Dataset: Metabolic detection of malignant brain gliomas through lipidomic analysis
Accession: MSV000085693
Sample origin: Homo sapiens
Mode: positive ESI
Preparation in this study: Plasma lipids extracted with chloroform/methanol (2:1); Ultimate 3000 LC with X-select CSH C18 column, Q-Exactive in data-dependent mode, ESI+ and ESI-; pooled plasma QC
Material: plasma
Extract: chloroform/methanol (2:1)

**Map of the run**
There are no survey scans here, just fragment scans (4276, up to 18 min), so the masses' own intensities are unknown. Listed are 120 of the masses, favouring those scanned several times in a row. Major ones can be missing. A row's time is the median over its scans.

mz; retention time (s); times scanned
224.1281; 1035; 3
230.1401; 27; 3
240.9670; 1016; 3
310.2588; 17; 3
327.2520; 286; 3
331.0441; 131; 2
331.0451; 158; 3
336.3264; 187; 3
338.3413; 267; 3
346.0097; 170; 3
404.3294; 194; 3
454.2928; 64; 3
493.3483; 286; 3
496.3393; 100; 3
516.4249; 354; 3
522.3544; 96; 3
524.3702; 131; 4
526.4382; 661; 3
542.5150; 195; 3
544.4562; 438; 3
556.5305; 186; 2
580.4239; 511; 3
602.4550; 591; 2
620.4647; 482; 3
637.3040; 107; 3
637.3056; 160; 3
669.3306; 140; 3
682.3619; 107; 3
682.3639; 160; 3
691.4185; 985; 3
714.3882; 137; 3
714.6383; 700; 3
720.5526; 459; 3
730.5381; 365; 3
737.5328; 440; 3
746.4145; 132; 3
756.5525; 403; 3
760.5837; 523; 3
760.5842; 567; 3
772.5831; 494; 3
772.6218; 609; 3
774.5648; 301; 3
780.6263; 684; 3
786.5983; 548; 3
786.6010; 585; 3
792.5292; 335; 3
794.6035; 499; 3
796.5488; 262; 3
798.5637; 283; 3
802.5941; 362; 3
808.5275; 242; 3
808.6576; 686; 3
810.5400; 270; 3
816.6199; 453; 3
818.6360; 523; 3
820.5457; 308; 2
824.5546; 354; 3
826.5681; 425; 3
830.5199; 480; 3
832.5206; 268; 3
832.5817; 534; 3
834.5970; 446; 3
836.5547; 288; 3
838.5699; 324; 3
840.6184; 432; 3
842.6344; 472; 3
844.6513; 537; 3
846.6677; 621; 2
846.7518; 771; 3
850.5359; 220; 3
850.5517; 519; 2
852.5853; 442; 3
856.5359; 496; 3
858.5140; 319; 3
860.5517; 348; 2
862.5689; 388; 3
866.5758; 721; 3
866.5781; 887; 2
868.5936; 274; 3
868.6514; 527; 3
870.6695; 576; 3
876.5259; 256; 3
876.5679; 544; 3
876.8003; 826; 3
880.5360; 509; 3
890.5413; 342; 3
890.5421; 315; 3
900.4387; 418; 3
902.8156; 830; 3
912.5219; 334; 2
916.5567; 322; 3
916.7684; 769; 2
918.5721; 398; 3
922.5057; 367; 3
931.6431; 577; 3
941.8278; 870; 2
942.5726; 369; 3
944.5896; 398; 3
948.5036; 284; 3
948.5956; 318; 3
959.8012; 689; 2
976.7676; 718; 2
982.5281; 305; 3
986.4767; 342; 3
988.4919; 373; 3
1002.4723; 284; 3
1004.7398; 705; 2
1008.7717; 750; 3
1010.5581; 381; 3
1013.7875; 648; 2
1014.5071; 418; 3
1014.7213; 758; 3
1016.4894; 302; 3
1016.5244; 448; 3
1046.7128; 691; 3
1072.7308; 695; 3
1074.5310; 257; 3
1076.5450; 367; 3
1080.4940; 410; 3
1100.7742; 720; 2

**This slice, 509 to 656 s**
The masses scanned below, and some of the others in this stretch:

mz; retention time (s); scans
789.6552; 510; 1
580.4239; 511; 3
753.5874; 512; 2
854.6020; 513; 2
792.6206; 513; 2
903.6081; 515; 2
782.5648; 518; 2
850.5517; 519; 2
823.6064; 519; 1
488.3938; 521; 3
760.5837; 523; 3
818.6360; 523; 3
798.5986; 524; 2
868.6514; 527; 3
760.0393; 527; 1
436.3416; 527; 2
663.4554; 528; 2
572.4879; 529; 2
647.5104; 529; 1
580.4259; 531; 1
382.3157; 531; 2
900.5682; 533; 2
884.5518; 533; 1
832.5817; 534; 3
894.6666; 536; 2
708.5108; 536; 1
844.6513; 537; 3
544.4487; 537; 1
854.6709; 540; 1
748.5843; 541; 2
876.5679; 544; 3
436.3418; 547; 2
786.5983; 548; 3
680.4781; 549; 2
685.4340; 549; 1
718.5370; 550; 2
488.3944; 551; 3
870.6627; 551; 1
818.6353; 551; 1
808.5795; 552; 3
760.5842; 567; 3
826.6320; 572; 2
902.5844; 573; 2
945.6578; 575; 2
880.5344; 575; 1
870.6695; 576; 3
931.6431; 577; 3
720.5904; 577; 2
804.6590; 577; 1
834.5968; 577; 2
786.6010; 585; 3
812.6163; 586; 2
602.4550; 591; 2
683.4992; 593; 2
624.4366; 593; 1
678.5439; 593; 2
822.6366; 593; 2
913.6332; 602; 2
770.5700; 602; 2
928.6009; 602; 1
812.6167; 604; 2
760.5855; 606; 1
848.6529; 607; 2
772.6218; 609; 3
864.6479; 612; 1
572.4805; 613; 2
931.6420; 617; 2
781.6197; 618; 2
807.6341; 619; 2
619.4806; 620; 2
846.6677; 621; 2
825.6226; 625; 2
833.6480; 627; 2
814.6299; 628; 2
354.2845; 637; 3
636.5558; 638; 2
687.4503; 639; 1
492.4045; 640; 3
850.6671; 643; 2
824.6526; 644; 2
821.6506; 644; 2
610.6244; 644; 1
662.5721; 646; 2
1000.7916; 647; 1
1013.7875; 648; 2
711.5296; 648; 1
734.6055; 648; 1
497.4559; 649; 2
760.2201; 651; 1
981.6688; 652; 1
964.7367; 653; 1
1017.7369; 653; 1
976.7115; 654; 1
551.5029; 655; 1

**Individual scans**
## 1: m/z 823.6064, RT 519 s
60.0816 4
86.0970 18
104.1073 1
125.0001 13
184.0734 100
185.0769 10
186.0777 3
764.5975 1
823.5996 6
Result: Best ion formula, uncertain: C47H85NO8P+. The selected precursor is its M+1 isotope peak.

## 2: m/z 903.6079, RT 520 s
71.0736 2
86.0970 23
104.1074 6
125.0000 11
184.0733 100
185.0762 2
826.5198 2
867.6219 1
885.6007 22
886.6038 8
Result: Losses from the precursor: H2O to 885.6007. Fragments with one fitting formula: 104.1074 C5H14NO+, 86.0970 C5H12N+.

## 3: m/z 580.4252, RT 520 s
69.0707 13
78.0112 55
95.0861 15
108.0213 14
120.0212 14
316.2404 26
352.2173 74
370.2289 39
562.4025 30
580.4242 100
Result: Fragments with one fitting formula: 95.0861 C7H11+, 69.0707 C5H9+.

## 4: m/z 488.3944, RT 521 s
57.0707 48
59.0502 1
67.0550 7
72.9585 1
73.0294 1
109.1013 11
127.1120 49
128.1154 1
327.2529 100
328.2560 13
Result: Best ion formula, uncertain: C27H54NO6+.
Annotated peaks:
327.2529 C19H35O4+
127.1120 C8H15O+
109.1013 C8H13+
67.0550 C5H7+
57.0707 C4H9+

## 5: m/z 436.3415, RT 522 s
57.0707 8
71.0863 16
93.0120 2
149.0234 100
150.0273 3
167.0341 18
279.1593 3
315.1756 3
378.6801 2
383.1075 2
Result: C26H46NO4+; most likely C26H42O4 as [M+NH4]+. No structure assigned. Class: Benzene and substituted derivatives.
Candidates for C26H42O4 [M+NH4]+, with the chance of each:
Dinonyl phthalate, CCCCCCCCCOC(=O)c1ccccc1C(=O)OCCCCCCCCC: 0.11
Octyl decyl phthalate, CCCCCCCCCCOC(=O)c1ccccc1C(=O)OCCCCCCCC: 0.05
1-O-heptyl 2-O-undecyl benzene-1,2-dicarboxylate, CCCCCCCCCCCOC(=O)c1ccccc1C(=O)OCCCCCCC: 0.04
bis(2-ethylheptyl) benzene-1,2-dicarboxylate, CCCCCC(CC)COC(=O)c1ccccc1C(=O)OCC(CC)CCCCC: 0.03
something else: 0.77
Annotated peaks:
167.0341 C8H7O4+
149.0234 C8H5O3+
71.0863 C5H11+
57.0707 C4H9+

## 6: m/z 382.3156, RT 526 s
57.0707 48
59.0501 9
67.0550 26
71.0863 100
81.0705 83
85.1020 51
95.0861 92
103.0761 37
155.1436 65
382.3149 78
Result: Fragments with one fitting formula: 103.0761 C5H11O2+, 95.0861 C7H11+, 85.1020 C6H13+, 81.0705 C6H9+, 71.0863 C5H11+, 67.0550 C5H7+, 59.0501 C3H7O+, 57.0707 C4H9+.

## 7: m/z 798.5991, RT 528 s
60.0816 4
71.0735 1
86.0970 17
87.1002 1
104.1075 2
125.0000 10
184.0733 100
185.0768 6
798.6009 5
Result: Best ion formula, uncertain: C45H85NO8P+. Class: Glycerophospholipids.
Annotated peaks:
798.6009 precursor
125.0000 C2H6O4P+
86.0970 C5H12N+

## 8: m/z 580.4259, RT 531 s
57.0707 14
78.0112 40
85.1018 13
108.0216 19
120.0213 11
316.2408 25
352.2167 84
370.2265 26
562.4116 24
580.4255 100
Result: Fragments with one fitting formula: 85.1018 C6H13+, 57.0707 C4H9+.

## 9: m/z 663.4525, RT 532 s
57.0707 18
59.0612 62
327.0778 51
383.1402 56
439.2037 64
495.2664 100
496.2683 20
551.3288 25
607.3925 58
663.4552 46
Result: [M+H]+ of C42H63O4P; probably Tris(2,4-di-tert-butylphenyl)phosphate, CC(C)(C)c1ccc(OP(=O)(Oc2ccc(C(C)(C)C)cc2C(C)(C)C)Oc2ccc(C(C)(C)C)cc2C(C)(C)C)c(C(C)(C)C)c1 or a near isomer. Class: Organic phosphoric acids and derivatives.
Candidates for C42H63O4P [M+H]+, with the chance of each:
Tris(2,4-di-tert-butylphenyl)phosphate, CC(C)(C)c1ccc(OP(=O)(Oc2ccc(C(C)(C)C)cc2C(C)(C)C)Oc2ccc(C(C)(C)C)cc2C(C)(C)C)c(C(C)(C)C)c1: 0.35
tris(3,5-ditert-butylphenyl) phosphate, CC(C)(C)c1cc(OP(=O)(Oc2cc(C(C)(C)C)cc(C(C)(C)C)c2)Oc2cc(C(C)(C)C)cc(C(C)(C)C)c2)cc(C(C)(C)C)c1: 0.05
tris[2-(2,4,4-trimethylpentan-2-yl)phenyl] phosphate, CC(C)(C)CC(C)(C)c1ccccc1OP(=O)(Oc1ccccc1C(C)(C)CC(C)(C)C)Oc1ccccc1C(C)(C)CC(C)(C)C: 0.05
something else: 0.55
Annotated peaks:
663.4552 precursor
607.3925 C38H56O4P+
551.3288 C34H48O4P+
495.2664 C30H40O4P+
439.2037 C26H32O4P+
383.1402 C22H24O4P+
327.0778 C18H16O4P+
57.0707 C4H9+

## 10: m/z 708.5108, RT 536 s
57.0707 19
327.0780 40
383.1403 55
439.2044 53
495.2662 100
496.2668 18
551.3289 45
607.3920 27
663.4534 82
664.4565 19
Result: Losses from the precursor: C2H7N to 663.4534. Fragments with one fitting formula: 57.0707 C4H9+.

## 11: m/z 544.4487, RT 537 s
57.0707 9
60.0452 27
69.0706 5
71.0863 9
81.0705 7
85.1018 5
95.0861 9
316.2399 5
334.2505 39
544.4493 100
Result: Fragments with one fitting formula: 95.0861 C7H11+, 85.1018 C6H13+, 81.0705 C6H9+, 71.0863 C5H11+, 69.0706 C5H9+, 60.0452 C2H6NO+, 57.0707 C4H9+. Candidate ion formulas, none certain: C31H63NO4P+ 0.22.

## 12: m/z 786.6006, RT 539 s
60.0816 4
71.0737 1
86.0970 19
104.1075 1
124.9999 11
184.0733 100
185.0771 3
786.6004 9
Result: Fragments are those of a phosphatidylcholine. Mass fits PC 36:2, C44H84NO8P, as [M+H]+.
Annotated peaks:
786.6004 precursor
124.9999 C2H6O4P+
86.0970 C5H12N+

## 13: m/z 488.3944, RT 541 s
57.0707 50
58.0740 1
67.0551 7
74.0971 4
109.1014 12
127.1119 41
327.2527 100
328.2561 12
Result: Best ion formula, uncertain: C27H54NO6+.
Annotated peaks:
327.2527 C19H35O4+
127.1119 C8H15O+
109.1014 C8H13+
67.0551 C5H7+
57.0707 C4H9+

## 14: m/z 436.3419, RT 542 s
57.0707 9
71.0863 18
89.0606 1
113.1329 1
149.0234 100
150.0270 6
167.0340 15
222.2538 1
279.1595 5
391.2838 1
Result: C26H46NO4+; most likely C26H42O4 as [M+NH4]+. No structure assigned. Class: Benzene and substituted derivatives.
Candidates for C26H42O4 [M+NH4]+, with the chance of each:
Dinonyl phthalate, CCCCCCCCCOC(=O)c1ccccc1C(=O)OCCCCCCCCC: 0.11
Octyl decyl phthalate, CCCCCCCCCCOC(=O)c1ccccc1C(=O)OCCCCCCCC: 0.05
1-O-heptyl 2-O-undecyl benzene-1,2-dicarboxylate, CCCCCCCCCCCOC(=O)c1ccccc1C(=O)OCCCCCCC: 0.04
bis(2-ethylheptyl) benzene-1,2-dicarboxylate, CCCCCC(CC)COC(=O)c1ccccc1C(=O)OCC(CC)CCCCC: 0.03
something else: 0.77
Annotated peaks:
279.1595 C16H23O4+
167.0340 C8H7O4+
149.0234 C8H5O3+
71.0863 C5H11+
57.0707 C4H9+

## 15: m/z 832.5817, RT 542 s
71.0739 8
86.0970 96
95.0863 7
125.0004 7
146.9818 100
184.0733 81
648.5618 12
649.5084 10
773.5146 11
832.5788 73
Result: Losses from the precursor: C3H9N to 773.5146. Fragments with one fitting formula: 95.0863 C7H11+, 86.0970 C5H12N+.

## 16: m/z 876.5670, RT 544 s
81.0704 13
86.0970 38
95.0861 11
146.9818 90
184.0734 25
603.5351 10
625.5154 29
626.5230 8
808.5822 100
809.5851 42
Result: Fragments with one fitting formula: 95.0861 C7H11+, 86.0970 C5H12N+, 81.0704 C6H9+.

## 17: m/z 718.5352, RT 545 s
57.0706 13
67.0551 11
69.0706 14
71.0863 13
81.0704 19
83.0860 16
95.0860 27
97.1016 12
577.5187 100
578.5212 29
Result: Composition C39H77NO8P+; not identified further. Class: Glycerophospholipids. A better scan would help confirm this.
Annotated peaks:
577.5187 C37H69O4+
97.1016 C7H13+
95.0860 C7H11+
83.0860 C6H11+
81.0704 C6H9+
71.0863 C5H11+
69.0706 C5H9+
67.0551 C5H7+
57.0706 C4H9+

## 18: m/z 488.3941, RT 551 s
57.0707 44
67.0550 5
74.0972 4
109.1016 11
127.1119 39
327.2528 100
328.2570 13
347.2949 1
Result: Best ion formula, uncertain: C27H54NO6+.
Annotated peaks:
327.2528 C19H35O4+
127.1119 C8H15O+
109.1016 C8H13+
67.0550 C5H7+
57.0707 C4H9+

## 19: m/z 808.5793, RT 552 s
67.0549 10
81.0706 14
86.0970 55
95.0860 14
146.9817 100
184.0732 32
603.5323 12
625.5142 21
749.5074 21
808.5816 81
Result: This mass peaks at the same time as that of scan 12, and together they fit one molecule, C44H84NO8P, as [M+H]+ there and [M+Na]+ here. The ion is then C44H84NNaO8P+.
Annotated peaks:
808.5816 precursor
749.5074 C41H75NaO8P+
146.9817 C2H5NaO4P+
95.0860 C7H11+
86.0970 C5H12N+
81.0706 C6H9+
67.0549 C5H7+

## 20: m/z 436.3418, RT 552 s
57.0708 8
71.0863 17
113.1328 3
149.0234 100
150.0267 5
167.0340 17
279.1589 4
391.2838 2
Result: C26H46NO4+; most likely C26H42O4 as [M+NH4]+. No structure assigned. Class: Benzene and substituted derivatives.
Candidates for C26H42O4 [M+NH4]+, with the chance of each:
Dinonyl phthalate, CCCCCCCCCOC(=O)c1ccccc1C(=O)OCCCCCCCCC: 0.11
Octyl decyl phthalate, CCCCCCCCCCOC(=O)c1ccccc1C(=O)OCCCCCCCC: 0.05
1-O-heptyl 2-O-undecyl benzene-1,2-dicarboxylate, CCCCCCCCCCCOC(=O)c1ccccc1C(=O)OCCCCCCC: 0.04
bis(2-ethylheptyl) benzene-1,2-dicarboxylate, CCCCCC(CC)COC(=O)c1ccccc1C(=O)OCC(CC)CCCCC: 0.03
something else: 0.77
Annotated peaks:
279.1589 C16H23O4+
167.0340 C8H7O4+
149.0234 C8H5O3+
71.0863 C5H11+
57.0708 C4H9+

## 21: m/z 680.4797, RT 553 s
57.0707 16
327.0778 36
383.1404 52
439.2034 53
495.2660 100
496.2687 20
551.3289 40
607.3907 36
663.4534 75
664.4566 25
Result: [M+NH4]+ of C42H63O4P, probably Tris(2,4-di-tert-butylphenyl)phosphate, CC(C)(C)c1ccc(OP(=O)(Oc2ccc(C(C)(C)C)cc2C(C)(C)C)Oc2ccc(C(C)(C)C)cc2C(C)(C)C)c(C(C)(C)C)c1. Class: Organic phosphoric acids and derivatives.
Candidates for C42H63O4P [M+NH4]+, with the chance of each:
Tris(2,4-di-tert-butylphenyl)phosphate, CC(C)(C)c1ccc(OP(=O)(Oc2ccc(C(C)(C)C)cc2C(C)(C)C)Oc2ccc(C(C)(C)C)cc2C(C)(C)C)c(C(C)(C)C)c1: 0.86
something else: 0.14
Annotated peaks:
663.4534 C42H64O4P+
607.3907 C38H56O4P+
551.3289 C34H48O4P+
495.2660 C30H40O4P+
439.2034 C26H32O4P+
383.1404 C22H24O4P+
327.0778 C18H16O4P+
57.0707 C4H9+ from *C(C)(C)C

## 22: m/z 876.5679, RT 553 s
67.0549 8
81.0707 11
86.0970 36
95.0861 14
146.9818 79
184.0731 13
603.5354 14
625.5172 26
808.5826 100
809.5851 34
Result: Fragments with one fitting formula: 95.0861 C7H11+, 86.0970 C5H12N+, 81.0707 C6H9+, 67.0549 C5H7+.

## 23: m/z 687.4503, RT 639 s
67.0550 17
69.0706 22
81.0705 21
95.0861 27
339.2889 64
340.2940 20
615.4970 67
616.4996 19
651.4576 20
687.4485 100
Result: Fragments with one fitting formula: 95.0861 C7H11+, 81.0705 C6H9+, 69.0706 C5H9+, 67.0550 C5H7+.

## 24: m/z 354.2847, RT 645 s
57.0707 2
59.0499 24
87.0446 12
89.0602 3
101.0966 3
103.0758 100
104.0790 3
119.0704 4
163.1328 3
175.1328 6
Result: C17H40NO6+; most likely C17H36O6 as [M+NH4]+. No structure assigned. Class: Organooxygen compounds.
Candidates for C17H36O6 [M+NH4]+, with the chance of each:
CCCCOCCOCCOCOCCOCCOCCCC: 0.42
something else: 0.58
Annotated peaks:
175.1328 C9H19O3+
103.0758 C5H11O2+
87.0446 C4H7O2+
59.0499 C3H7O+

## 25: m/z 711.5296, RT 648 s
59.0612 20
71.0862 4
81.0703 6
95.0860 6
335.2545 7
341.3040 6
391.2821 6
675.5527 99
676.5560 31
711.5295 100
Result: Fragments with one fitting formula: 95.0860 C7H11+, 81.0703 C6H9+, 59.0612 C2H7N2+.

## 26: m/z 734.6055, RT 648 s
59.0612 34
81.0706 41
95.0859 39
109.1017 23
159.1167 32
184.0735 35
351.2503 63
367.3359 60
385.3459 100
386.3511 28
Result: Fragments with one fitting formula: 159.1167 C12H15+, 109.1017 C8H13+, 95.0859 C7H11+, 81.0706 C6H9+, 59.0612 C2H7N2+.

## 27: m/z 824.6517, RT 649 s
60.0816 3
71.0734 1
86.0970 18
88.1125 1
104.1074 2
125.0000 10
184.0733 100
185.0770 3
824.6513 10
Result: Level 3: PC O-40:4 | C48H90NO7P | [M+H]+.
Annotated peaks:
824.6513 precursor
125.0000 C2H6O4P+
86.0970 C5H12N+

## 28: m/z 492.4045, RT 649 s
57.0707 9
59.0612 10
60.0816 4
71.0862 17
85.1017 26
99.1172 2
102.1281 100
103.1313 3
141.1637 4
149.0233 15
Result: Composition C30H54NO4+; not identified further. Class: Benzene and substituted derivatives.
Annotated peaks:
149.0233 C8H5O3+
85.1017 C6H13+
71.0862 C5H11+
57.0707 C4H9+

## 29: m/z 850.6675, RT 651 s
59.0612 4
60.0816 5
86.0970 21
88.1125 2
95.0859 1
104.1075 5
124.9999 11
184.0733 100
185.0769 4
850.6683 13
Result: Lipid: PC O-42:5 (C50H92NO7P, [M+H]+).
Annotated peaks:
850.6683 precursor
124.9999 C2H6O4P+
104.1075 C5H14NO+
86.0970 C5H12N+
60.0816 C3H10N+

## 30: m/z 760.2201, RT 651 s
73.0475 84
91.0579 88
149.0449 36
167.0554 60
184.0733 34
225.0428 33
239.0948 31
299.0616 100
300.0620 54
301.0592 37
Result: No confident match or formula.

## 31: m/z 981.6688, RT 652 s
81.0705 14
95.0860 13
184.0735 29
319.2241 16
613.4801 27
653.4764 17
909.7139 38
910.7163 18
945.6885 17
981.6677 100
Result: Fragments with one fitting formula: 95.0860 C7H11+, 81.0705 C6H9+.

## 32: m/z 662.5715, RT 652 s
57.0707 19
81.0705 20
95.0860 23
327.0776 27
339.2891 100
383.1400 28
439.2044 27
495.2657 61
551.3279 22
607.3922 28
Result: [M+NH4]+ of DG 18:1_20:3, C41H72O5 (rule-based lipid annotation).
Annotated peaks:
339.2891 C21H39O3+
95.0860 C7H11+
81.0705 C6H9+
57.0707 C4H9+

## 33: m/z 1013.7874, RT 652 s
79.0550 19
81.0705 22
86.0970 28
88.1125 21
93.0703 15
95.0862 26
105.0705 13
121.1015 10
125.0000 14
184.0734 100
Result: Fragments with one fitting formula: 121.1015 C9H13+, 105.0705 C8H9+, 95.0862 C7H11+, 93.0703 C7H9+, 88.1125 C5H14N+, 86.0970 C5H12N+, 81.0705 C6H9+, 79.0550 C6H7+.

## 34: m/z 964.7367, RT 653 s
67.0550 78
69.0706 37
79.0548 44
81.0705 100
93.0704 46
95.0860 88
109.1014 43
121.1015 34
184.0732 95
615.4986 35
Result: Fragments with one fitting formula: 121.1015 C9H13+, 109.1014 C8H13+, 95.0860 C7H11+, 93.0704 C7H9+, 81.0705 C6H9+, 79.0548 C6H7+, 69.0706 C5H9+, 67.0550 C5H7+.

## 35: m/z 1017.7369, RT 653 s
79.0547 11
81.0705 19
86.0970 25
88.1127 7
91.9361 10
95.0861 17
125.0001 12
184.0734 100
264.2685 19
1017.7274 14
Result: Fragments with one fitting formula: 95.0861 C7H11+, 88.1127 C5H14N+, 86.0970 C5H12N+, 81.0705 C6H9+, 79.0547 C6H7+.

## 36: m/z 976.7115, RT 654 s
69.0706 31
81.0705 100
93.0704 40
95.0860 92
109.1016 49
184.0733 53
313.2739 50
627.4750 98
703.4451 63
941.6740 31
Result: Fragments with one fitting formula: 109.1016 C8H13+, 95.0860 C7H11+, 93.0704 C7H9+, 81.0705 C6H9+, 69.0706 C5H9+.

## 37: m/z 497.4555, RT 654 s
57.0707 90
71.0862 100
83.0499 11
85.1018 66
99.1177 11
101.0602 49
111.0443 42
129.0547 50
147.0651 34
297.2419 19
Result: Composition C31H61O4+; not identified further. Class: Fatty Acyls.
Annotated peaks:
297.2419 C18H33O3+
147.0651 C6H11O4+
129.0547 C6H9O3+
111.0443 C6H7O2+
101.0602 C5H9O2+
99.1177 C7H15+
85.1018 C6H13+
83.0499 C5H7O+
71.0862 C5H11+
57.0707 C4H9+

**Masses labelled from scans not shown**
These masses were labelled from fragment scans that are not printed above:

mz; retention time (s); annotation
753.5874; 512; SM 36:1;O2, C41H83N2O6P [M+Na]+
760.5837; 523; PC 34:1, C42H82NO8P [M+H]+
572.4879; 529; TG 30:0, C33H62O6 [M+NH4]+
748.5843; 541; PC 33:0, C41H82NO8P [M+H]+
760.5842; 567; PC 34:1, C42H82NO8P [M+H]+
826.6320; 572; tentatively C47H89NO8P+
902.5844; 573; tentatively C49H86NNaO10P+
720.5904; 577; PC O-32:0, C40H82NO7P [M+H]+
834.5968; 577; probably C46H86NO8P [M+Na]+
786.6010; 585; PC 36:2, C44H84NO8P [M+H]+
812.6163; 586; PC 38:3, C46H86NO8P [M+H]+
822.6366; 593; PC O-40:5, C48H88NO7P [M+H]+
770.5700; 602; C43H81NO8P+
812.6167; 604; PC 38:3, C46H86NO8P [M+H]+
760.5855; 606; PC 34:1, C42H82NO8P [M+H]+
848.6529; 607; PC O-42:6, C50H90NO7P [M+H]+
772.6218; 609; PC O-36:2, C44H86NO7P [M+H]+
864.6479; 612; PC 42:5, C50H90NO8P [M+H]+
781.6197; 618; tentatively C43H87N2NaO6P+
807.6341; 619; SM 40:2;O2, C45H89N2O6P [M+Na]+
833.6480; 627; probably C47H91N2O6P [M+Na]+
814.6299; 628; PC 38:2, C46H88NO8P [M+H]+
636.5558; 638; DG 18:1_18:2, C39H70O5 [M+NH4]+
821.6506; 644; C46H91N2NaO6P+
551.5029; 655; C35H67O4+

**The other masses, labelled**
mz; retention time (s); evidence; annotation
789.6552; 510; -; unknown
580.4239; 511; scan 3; unknown
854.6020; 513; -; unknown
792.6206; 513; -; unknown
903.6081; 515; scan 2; unknown
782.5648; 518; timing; probably [M+Na]+ of the molecule that gives 760.5837 (PC 34:1)
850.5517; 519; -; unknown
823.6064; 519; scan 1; perhaps an isotope peak of C47H85NO8P+
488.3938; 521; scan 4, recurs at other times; tentatively C27H54NO6+ (perhaps background, or a peak's tail)
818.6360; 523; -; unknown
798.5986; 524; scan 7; tentatively C45H85NO8P+
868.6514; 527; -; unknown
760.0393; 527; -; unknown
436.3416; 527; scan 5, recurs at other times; probably C26H42O4 [M+NH4]+ (perhaps background, or a peak's tail)
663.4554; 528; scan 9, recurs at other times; likely Tris(2,4-di-tert-butylphenyl)phosphate or an isomer, C42H63O4P [M+H]+, usually a lab contaminant (perhaps background, or a peak's tail)
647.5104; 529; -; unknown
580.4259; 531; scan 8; unknown
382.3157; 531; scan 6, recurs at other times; unknown (perhaps background, or a peak's tail)
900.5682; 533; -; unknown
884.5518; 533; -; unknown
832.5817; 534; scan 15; unknown
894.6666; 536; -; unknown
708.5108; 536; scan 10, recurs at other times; unknown (perhaps background, or a peak's tail)
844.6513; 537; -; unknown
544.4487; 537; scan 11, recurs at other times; unknown (perhaps background, or a peak's tail)
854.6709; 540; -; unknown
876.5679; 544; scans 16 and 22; unknown
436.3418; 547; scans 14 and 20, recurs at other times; probably C26H42O4 [M+NH4]+ (perhaps background, or a peak's tail)
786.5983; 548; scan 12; PC 36:2, C44H84NO8P [M+H]+
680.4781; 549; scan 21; likely Tris(2,4-di-tert-butylphenyl)phosphate, C42H63O4P [M+NH4]+, usually a lab contaminant
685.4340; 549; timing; probably [M+Na]+ of the molecule that gives 680.4781 (likely Tris(2,4-di-tert-butylphenyl)phosphate), usually a lab contaminant
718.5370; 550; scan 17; probably C39H77NO8P+
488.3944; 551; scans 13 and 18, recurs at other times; tentatively C27H54NO6+ (perhaps background, or a peak's tail)
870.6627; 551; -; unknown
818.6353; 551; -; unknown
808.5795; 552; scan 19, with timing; probably [M+Na]+ of the molecule that gives 786.5983 (PC 36:2)
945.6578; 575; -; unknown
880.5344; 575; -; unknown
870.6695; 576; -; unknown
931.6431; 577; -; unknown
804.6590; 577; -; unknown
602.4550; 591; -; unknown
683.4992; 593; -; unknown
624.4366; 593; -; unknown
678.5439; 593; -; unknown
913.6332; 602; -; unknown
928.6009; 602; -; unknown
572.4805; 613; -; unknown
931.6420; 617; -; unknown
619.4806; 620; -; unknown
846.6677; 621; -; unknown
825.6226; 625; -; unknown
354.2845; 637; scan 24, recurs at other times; probably C17H36O6 [M+NH4]+ (perhaps background, or a peak's tail)
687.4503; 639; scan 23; unknown
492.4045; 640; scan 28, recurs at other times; C30H54NO4+ (perhaps background, or a peak's tail)
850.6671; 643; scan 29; PC O-42:5, C50H92NO7P [M+H]+
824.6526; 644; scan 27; PC O-40:4, C48H90NO7P [M+H]+
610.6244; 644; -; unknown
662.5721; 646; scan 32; DG 18:1_20:3, C41H72O5 [M+NH4]+
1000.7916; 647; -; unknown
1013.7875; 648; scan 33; unknown
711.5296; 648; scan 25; unknown
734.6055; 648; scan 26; unknown
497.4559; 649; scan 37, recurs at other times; C31H61O4+ (perhaps background, or a peak's tail)
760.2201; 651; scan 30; unknown
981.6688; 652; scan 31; unknown
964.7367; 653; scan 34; unknown
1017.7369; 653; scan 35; unknown
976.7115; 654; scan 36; unknown

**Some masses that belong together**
- At 523 s, 2 masses probably come from one molecule, PC 34:1 (C42H82NO8P): 760.5837 [M+H]+ and 782.5648 [M+Na]+.
- At 548 s, 2 masses probably come from one molecule, PC 36:2 (C44H84NO8P): 786.5983 [M+H]+ and 808.5795 [M+Na]+.
- At 549 s, 2 masses probably come from one molecule, likely Tris(2,4-di-tert-butylphenyl)phosphate (C42H63O4P), usually a lab contaminant: 680.4781 [M+NH4]+ and 685.4340 [M+Na]+.